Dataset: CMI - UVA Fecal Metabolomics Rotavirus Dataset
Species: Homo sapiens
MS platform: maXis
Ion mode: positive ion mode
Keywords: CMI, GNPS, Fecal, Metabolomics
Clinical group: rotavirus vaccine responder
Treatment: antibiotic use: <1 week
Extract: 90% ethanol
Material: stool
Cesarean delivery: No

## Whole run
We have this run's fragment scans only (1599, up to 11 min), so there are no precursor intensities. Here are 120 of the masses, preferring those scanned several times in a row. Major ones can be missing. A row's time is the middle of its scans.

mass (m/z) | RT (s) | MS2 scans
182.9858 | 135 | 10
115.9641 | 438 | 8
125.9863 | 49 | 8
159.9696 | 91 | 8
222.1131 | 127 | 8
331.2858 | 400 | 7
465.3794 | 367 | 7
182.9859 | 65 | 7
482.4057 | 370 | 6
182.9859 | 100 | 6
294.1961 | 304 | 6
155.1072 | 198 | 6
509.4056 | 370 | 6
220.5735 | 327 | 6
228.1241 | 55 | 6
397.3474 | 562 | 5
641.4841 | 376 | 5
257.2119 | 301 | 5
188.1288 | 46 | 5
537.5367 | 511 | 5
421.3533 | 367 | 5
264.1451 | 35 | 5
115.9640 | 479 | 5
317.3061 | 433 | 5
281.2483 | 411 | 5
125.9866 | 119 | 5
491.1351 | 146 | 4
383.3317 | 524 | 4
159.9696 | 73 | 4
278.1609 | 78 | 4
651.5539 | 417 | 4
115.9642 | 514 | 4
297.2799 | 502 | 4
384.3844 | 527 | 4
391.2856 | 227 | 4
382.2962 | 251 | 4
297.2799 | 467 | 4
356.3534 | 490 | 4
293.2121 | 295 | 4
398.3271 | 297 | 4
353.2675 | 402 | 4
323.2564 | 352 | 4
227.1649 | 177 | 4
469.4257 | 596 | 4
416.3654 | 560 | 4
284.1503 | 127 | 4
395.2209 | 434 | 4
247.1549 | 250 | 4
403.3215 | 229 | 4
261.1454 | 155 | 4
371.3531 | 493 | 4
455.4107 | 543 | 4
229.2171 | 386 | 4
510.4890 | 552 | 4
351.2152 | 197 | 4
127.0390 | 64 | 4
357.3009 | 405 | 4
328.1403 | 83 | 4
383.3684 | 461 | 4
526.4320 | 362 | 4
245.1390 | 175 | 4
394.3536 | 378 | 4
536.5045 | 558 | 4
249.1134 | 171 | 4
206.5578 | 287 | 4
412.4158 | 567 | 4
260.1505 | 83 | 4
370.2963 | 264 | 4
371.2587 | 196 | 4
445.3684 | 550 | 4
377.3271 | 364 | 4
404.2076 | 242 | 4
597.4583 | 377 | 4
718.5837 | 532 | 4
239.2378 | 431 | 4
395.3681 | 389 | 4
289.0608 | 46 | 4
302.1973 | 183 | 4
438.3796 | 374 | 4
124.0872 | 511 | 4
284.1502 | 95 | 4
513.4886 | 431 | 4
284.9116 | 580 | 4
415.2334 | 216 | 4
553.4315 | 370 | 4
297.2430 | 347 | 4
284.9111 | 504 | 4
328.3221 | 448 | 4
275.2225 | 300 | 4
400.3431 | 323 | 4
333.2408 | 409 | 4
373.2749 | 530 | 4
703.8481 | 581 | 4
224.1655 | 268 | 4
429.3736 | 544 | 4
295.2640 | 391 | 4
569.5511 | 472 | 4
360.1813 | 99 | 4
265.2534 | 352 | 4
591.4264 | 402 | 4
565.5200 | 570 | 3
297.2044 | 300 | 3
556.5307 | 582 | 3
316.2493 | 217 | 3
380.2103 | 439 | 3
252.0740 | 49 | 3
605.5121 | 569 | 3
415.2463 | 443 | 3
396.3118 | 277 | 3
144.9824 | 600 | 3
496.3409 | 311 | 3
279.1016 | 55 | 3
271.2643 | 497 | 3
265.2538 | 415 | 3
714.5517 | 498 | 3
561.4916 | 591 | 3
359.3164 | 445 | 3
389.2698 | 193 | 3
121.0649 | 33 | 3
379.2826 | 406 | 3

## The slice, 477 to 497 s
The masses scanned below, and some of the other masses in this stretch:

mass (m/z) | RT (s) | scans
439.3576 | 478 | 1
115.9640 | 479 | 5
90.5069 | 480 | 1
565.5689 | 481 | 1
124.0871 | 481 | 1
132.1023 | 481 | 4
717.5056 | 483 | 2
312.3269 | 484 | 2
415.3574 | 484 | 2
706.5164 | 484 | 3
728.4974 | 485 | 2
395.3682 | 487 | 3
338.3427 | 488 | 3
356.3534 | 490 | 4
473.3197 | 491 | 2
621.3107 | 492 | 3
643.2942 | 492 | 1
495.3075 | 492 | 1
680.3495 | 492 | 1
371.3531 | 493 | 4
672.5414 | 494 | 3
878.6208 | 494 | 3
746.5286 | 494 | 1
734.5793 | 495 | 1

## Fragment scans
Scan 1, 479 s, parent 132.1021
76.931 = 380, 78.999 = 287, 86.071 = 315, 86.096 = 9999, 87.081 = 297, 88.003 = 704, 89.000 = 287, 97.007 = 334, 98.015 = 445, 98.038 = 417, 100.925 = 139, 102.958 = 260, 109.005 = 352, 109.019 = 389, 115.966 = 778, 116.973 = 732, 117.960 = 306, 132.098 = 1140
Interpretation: C6H14NO2+; most likely C6H13NO2 as [M+H]+. No structure assigned. Confidence 0.96. Likely class: Carboxylic acids and derivatives.
Possible structures for C6H13NO2 [M+H]+ (probability):
Leucine, CC(C)CC(N)C(=O)O 0.13
Isoleucine, CCC(C)C(N)C(=O)O 0.06
Norleucine, CCCCC(N)C(=O)O 0.04
not listed 0.77
Peak formulas, by exact mass:
86.096 C5H12N+ (CH2O2 lost)

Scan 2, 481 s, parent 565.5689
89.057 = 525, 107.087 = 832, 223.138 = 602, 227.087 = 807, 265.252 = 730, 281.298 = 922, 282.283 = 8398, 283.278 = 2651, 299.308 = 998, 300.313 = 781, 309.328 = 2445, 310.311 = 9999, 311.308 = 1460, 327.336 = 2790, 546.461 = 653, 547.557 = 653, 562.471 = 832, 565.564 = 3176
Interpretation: C36H73N2O2+; most likely C36H72N2O2 as [M+H]+. No structure assigned. Confidence 0.73.
Possible structures for C36H72N2O2 [M+H]+ (probability):
N-[2-(hexadecanoylamino)ethyl]octadecanamide, CCCCCCCCCCCCCCCCCC(=O)NCCNC(=O)CCCCCCCCCCCCCCC 0.32
N-[4-(hexadecanoylamino)butyl]hexadecanamide, CCCCCCCCCCCCCCCC(=O)NCCCCNC(=O)CCCCCCCCCCCCCCC 0.19
not listed 0.49
Peak formulas, by exact mass:
265.252 C18H33O+
309.328 C20H41N2+
310.311 C20H40NO+
327.336 C20H43N2O+
547.557 C36H71N2O+ (H2O lost)
565.564 precursor

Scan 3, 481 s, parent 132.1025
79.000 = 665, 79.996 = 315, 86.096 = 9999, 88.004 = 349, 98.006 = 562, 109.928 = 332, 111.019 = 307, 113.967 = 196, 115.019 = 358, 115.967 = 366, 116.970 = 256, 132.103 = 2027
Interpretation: C6H14NO2+; most likely C6H13NO2 as [M+H]+. No structure assigned. Confidence 0.93. Likely class: Carboxylic acids and derivatives. A better scan would help confirm this.
Possible structures for C6H13NO2 [M+H]+ (probability):
Leucine, CC(C)CC(N)C(=O)O 0.12
Isoleucine, CCC(C)C(N)C(=O)O 0.06
Norleucine, CCCCC(N)C(=O)O 0.04
not listed 0.78
Peak formulas, by exact mass:
86.096 C5H12N+ (CH2O2 lost)
132.103 precursor

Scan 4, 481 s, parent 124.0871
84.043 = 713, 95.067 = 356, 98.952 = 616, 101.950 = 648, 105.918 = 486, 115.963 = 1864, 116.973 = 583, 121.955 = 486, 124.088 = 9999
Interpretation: C6H10N3+; most likely C6H9N3 as [M+H]+. No structure assigned.

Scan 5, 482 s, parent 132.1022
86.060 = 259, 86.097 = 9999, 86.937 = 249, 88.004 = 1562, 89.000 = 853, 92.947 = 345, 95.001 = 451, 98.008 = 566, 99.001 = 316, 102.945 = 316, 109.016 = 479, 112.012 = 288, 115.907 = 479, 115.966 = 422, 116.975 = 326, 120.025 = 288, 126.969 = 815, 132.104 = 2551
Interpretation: C6H14NO2+; most likely C6H13NO2 as [M+H]+. No structure assigned. Confidence 0.95. Likely class: Carboxylic acids and derivatives.
Possible structures for C6H13NO2 [M+H]+ (probability):
Leucine, CC(C)CC(N)C(=O)O 0.13
Isoleucine, CCC(C)C(N)C(=O)O 0.06
Norleucine, CCCCC(N)C(=O)O 0.04
not listed 0.77
Peak formulas, by exact mass:
86.097 C5H12N+ (CH2O2 lost)

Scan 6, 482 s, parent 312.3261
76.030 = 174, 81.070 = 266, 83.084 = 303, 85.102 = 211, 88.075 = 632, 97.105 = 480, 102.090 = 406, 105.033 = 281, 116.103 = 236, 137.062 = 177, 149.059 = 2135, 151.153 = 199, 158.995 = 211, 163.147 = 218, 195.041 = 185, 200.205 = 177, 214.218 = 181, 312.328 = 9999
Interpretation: Tentative composition C20H42NO+. The call may need more than this one scan.

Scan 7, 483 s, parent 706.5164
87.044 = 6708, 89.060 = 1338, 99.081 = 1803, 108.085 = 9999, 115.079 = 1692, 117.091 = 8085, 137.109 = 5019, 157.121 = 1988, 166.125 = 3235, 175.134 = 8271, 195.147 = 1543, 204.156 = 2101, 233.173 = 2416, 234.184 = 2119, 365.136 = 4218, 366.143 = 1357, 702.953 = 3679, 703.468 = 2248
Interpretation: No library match. No formula scored well. Small ions: 99.081 C6H11O+, 89.060 C4H9O2+, 87.044 C4H7O2+.

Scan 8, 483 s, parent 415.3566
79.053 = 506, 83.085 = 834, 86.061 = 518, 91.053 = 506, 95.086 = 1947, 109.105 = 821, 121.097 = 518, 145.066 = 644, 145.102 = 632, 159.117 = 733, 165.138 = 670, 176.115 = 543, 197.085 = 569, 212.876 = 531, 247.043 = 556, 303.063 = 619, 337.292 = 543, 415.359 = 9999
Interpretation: Ion formula C28H47O2+; adduct and structure open. A better scan would help confirm this.

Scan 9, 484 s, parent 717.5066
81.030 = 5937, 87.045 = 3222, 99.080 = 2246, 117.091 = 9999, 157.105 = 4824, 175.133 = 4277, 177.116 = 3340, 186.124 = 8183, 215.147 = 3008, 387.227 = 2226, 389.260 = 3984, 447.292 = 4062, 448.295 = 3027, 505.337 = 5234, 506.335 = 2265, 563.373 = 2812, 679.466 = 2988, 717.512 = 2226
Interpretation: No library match. No formula scored well. Small ions: 87.045 C4H7O2+.

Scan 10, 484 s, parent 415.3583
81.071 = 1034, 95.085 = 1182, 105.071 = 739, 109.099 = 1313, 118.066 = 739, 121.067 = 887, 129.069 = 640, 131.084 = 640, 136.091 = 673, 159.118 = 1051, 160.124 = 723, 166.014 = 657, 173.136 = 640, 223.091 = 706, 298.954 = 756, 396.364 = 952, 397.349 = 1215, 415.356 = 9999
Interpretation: Tentative composition C28H47O2+.

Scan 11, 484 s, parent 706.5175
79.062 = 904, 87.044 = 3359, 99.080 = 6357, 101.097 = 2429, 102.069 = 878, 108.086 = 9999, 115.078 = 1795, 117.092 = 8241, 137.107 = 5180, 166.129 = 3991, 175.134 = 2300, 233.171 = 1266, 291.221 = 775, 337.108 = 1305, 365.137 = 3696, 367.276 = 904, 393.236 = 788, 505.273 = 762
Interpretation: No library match. No formula scored well. Small ions: 117.092 C6H13O2+, 101.097 C6H13O+, 87.044 C4H7O2+.

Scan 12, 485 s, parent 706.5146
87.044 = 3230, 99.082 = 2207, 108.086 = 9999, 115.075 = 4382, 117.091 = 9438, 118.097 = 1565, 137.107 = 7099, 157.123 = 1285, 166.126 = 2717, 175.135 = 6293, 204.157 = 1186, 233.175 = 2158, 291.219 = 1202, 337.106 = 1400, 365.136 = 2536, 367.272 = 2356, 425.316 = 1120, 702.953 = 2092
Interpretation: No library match. No formula scored well. Small ions: 157.123 C9H17O2+, 137.107 C8H13N2+, 118.097 C4H12N3O+, 87.044 C4H7O2+.

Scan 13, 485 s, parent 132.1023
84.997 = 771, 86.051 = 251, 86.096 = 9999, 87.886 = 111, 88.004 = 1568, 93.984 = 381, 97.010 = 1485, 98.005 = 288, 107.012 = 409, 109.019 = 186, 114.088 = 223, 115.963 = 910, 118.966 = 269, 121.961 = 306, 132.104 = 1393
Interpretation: C6H14NO2+; most likely C6H13NO2 as [M+H]+. No structure assigned. Confidence 0.97. Likely class: Carboxylic acids and derivatives.
Possible structures for C6H13NO2 [M+H]+ (probability):
Leucine, CC(C)CC(N)C(=O)O 0.13
Isoleucine, CCC(C)C(N)C(=O)O 0.06
Norleucine, CCCCC(N)C(=O)O 0.04
not listed 0.77
Peak formulas, by exact mass:
86.096 C5H12N+ (CH2O2 lost)

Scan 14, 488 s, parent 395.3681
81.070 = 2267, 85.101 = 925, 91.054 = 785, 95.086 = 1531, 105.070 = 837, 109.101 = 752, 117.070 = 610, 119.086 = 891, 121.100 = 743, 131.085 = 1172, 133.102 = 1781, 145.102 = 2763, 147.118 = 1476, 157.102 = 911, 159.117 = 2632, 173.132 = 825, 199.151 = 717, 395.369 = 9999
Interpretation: Tentative composition C29H47+. Confidence 0.88.
Possible structures (probability):
Ikshusterol, CCC(CCC(C)C1CCC2C3C(O)C=C4CC(O)CCC4(C)C3CCC12C)C(C)C as [M+H-2H2O]+ 0.19
Stigmast-4-ene-3,6-diol, CCC(CCC(C)C1CCC2C3CC(O)C4=CC(O)CCC4(C)C3CCC12C)C(C)C as [M+H-2H2O]+ 0.04
CCC(CCC(C)C1CCC2C3C=CC4=CC=CCC4(C)C3CCC12C)C(C)C as [M+H]+ 0.04
not listed 0.73
Peak formulas, by exact mass:
81.070 C6H9+
85.101 C6H13+
91.054 C7H7+
95.086 C7H11+
105.070 C8H9+
109.101 C8H13+
117.070 C9H9+
119.086 C9H11+
121.100 C9H13+
131.085 C10H11+
133.102 C10H13+
145.102 C11H13+
147.118 C11H15+
157.102 C12H13+
159.117 C12H15+
173.132 C13H17+
395.369 precursor

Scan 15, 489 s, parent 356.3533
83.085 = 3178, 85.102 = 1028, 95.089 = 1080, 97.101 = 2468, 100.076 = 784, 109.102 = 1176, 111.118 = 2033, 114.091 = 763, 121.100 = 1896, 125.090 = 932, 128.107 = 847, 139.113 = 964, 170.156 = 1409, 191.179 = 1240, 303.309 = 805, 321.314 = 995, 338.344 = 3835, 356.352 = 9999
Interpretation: Ion formula C22H46NO2+; adduct and structure open. Confidence 0.99.
Peak formulas, by exact mass:
83.085 C6H11+
85.102 C6H13+
97.101 C7H13+
100.076 C5H10NO+
109.102 C8H13+
111.118 C8H15+
114.091 C6H12NO+
128.107 C7H14NO+
191.179 C14H23+
321.314 C22H41O+ (H2O + NH3 lost)
338.344 C22H44NO+ (H2O lost)
356.352 precursor

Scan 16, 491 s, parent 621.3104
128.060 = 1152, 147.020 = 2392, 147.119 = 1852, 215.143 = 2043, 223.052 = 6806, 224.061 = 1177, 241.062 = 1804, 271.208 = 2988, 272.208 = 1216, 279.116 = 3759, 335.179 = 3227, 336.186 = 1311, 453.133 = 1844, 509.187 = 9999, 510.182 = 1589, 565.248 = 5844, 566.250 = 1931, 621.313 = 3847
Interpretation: C33H51O7P2+; most likely C33H50O7P2 as [M+H]+. No structure assigned. Confidence 0.93.
Possible structures for C33H50O7P2 [M+H]+ (probability):
CC(C)(C)c1ccc(OP2OCC3(CO2)COP(=O)(Oc2ccc(C(C)(C)C)cc2C(C)(C)C)OC3)c(C(C)(C)C)c1 0.11
not listed 0.89
Peak formulas, by exact mass:
147.020 C5H8O3P+
215.143 C15H19O+
223.052 C11H12O3P+
241.062 C11H14O4P+
279.116 C22H15+
335.179 C26H23+
509.187 C25H35O7P2+
565.248 C29H43O7P2+ (C4H8 lost)
621.313 precursor

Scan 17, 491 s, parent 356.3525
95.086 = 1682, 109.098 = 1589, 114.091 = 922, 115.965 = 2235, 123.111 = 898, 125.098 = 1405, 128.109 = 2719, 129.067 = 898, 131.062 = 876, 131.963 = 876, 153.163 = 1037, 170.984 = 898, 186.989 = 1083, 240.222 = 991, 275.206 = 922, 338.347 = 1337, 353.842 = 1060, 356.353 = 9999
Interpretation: Tentative composition C22H46NO2+.

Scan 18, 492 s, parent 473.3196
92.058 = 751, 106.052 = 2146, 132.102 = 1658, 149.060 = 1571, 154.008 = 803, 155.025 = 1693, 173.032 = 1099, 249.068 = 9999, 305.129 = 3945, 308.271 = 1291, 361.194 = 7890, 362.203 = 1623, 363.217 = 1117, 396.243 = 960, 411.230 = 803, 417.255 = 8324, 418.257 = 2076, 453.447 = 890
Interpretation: C29H46O3P+; most likely C29H45O3P as [M+H]+. No structure assigned. A better scan would help confirm this. Confidence 0.88.
Possible structures for C29H45O3P [M+H]+ (probability):
CC(C)(C)c1ccc(OP(C)(=O)Oc2ccc(C(C)(C)C)cc2C(C)(C)C)c(C(C)(C)C)c1 0.22
bis(2,4-ditert-butylphenyl) methyl phosphite, COP(Oc1ccc(C(C)(C)C)cc1C(C)(C)C)Oc1ccc(C(C)(C)C)cc1C(C)(C)C 0.12
Cc1cc(C(C)(C)C)c(OP(O)Oc2ccc(C(C)(C)C)cc2C(C)(C)C)c(C(C)(C)C)c1 0.10
not listed 0.56
Peak formulas, by exact mass:
249.068 C13H14O3P+
305.129 C17H22O3P+
361.194 C21H30O3P+
362.203 C21H31O3P+•
417.255 C25H38O3P+ (C4H8 lost)

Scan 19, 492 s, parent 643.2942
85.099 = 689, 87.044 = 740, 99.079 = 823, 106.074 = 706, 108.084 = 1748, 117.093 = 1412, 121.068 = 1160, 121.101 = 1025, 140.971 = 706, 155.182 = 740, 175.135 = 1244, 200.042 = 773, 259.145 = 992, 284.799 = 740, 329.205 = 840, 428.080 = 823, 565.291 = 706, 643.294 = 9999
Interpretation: Appears at about the same time as scan 16, and the two masses fit one molecule, C33H50O7P2, as [M+H]+ there and [M+Na]+ here. So this ion is probably C33H50NaO7P2+.

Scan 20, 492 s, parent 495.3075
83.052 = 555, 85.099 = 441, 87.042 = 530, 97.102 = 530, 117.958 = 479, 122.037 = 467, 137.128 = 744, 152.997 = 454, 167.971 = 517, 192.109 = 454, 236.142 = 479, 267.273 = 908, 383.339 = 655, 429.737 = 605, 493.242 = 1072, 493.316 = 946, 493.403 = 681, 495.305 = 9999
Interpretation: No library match. No formula scored well. Small ions: 97.102 C7H13+.

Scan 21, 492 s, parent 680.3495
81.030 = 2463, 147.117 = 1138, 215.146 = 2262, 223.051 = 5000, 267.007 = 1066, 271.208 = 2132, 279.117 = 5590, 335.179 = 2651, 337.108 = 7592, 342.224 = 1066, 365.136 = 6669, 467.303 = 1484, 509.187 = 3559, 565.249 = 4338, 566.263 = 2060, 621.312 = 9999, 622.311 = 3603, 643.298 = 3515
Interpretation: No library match. No formula scored well. Small ions: 147.117 C11H15+.

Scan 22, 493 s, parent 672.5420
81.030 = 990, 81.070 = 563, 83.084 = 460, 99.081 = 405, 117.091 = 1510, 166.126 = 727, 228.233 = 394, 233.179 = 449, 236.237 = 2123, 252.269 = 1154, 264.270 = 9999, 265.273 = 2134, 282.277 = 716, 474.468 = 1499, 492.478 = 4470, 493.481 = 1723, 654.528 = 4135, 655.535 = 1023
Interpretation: Fragments are those of a hexosylceramide. Mass fits HexCer 18:1;O2/14:0, C38H73NO8, as [M+H]+.
Peak formulas, by exact mass:
81.070 C6H9+
99.081 C6H11O+
117.091 C6H13O2+
236.237 C16H30N+
252.269 C17H34N+
264.270 C18H34N+
474.468 C32H60NO+
492.478 C32H62NO2+
654.528 C38H72NO7+ (H2O lost)

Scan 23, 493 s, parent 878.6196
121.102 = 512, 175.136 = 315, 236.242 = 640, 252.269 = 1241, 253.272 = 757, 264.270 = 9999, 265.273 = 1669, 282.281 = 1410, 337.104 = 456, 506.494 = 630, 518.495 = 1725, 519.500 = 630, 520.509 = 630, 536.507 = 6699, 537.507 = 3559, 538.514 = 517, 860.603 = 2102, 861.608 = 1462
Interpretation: Ion formula C46H88NO14+; adduct and structure open. A better scan would help confirm this.

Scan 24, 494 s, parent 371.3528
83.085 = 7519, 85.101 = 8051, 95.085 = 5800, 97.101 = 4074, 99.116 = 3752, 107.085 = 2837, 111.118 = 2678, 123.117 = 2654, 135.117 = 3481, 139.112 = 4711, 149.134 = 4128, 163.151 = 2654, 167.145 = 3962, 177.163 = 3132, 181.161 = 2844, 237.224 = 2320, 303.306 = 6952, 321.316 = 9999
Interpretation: C23H47O3+; most likely C23H46O3 as [M+H]+. No structure assigned. Confidence 0.98. Likely class: Fatty Acyls.
Possible structures for C23H46O3 [M+H]+ (probability):
Methyl 22-hydroxydocosanoate, COC(=O)CCCCCCCCCCCCCCCCCCCCCO 0.10
methyl 12-hydroxydocosanoate, CCCCCCCCCCC(O)CCCCCCCCCCC(=O)OC 0.06
methyl 17-hydroxydocosanoate, CCCCCC(O)CCCCCCCCCCCCCCCC(=O)OC 0.05
methyl 11-hydroxydocosanoate, CCCCCCCCCCCC(O)CCCCCCCCCC(=O)OC 0.04
methyl 13-hydroxydocosanoate, CCCCCCCCCC(O)CCCCCCCCCCCC(=O)OC 0.03
not listed 0.72
Peak formulas, by exact mass:
83.085 C6H11+
85.101 C6H13+
95.085 C7H11+
97.101 C7H13+
99.116 C7H15+
107.085 C8H11+
123.117 C9H15+
135.117 C10H15+
139.112 C9H15O+
149.134 C11H17+
177.163 C13H21+
303.306 C22H39+
321.316 C22H41O+

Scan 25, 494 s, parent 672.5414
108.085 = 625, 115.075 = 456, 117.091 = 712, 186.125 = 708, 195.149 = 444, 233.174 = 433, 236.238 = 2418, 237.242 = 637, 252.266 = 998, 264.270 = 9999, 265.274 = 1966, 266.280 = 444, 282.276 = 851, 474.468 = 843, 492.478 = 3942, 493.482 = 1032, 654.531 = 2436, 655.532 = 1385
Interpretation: Fragments are those of a hexosylceramide. Mass fits HexCer 18:1;O2/14:0, C38H73NO8, as [M+H]+.
Peak formulas, by exact mass:
115.075 C6H11O2+
117.091 C6H13O2+
233.174 C12H25O4+
236.238 C16H30N+
264.270 C18H34N+
474.468 C32H60NO+
492.478 C32H62NO2+
654.531 C38H72NO7+ (H2O lost)

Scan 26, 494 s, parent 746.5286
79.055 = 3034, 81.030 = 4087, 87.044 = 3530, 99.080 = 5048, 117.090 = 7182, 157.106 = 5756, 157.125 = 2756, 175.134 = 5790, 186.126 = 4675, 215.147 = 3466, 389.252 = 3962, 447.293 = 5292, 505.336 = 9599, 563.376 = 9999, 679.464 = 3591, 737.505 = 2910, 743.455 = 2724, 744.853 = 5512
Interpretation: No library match. No formula scored well. Small ions: 87.044 C4H7O2+.

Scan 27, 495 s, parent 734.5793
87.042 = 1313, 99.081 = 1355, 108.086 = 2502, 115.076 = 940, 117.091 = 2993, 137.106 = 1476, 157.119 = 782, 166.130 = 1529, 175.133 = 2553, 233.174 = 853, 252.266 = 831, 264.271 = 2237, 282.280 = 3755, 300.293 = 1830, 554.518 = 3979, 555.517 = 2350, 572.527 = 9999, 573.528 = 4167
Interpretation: Tentative composition C40H80NO10+. A better scan would help confirm this.

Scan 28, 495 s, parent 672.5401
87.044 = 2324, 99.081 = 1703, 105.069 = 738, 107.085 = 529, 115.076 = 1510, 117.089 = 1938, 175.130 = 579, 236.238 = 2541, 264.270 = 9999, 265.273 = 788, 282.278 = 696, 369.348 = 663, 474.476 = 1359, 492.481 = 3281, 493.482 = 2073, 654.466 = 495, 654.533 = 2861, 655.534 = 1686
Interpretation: Fragments are those of a hexosylceramide. Mass fits HexCer 18:1;O2/14:0, C38H73NO8, as [M+H]+.
Peak formulas, by exact mass:
87.044 C4H7O2+
99.081 C6H11O+
107.085 C8H11+
115.076 C6H11O2+
236.238 C16H30N+
654.533 C38H72NO7+ (H2O lost)

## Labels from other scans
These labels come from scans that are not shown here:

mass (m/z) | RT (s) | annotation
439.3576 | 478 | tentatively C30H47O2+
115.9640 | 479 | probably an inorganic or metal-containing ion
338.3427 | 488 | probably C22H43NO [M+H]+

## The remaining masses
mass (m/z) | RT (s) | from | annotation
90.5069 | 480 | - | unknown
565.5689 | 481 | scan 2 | probably C36H72N2O2 [M+H]+
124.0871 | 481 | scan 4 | probably C6H9N3 [M+H]+
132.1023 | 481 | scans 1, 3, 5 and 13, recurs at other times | probably C6H13NO2 [M+H]+ (perhaps background, or a peak's tail)
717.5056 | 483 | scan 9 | unknown
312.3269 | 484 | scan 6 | tentatively C20H42NO+
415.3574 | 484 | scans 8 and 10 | probably C28H47O2+
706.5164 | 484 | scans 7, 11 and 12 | unknown
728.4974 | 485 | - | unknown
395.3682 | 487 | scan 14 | tentatively C29H47+
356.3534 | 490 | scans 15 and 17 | C22H46NO2+
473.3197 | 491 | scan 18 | probably C29H45O3P [M+H]+
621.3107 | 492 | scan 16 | probably C33H50O7P2 [M+H]+
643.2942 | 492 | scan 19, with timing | probably [M+Na]+ of the molecule that gives 621.3107 (C33H50O7P2)
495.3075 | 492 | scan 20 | unknown
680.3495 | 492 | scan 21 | unknown
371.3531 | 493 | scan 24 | probably C23H46O3 [M+H]+
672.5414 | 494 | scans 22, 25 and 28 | HexCer 18:1;O2/14:0, C38H73NO8 [M+H]+
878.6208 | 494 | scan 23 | probably C46H88NO14+
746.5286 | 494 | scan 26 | unknown
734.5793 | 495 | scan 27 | tentatively C40H80NO10+

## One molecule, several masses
- At 492 s, 2 masses probably come from one molecule, C33H50O7P2: 621.3107 [M+H]+ and 643.2942 [M+Na]+.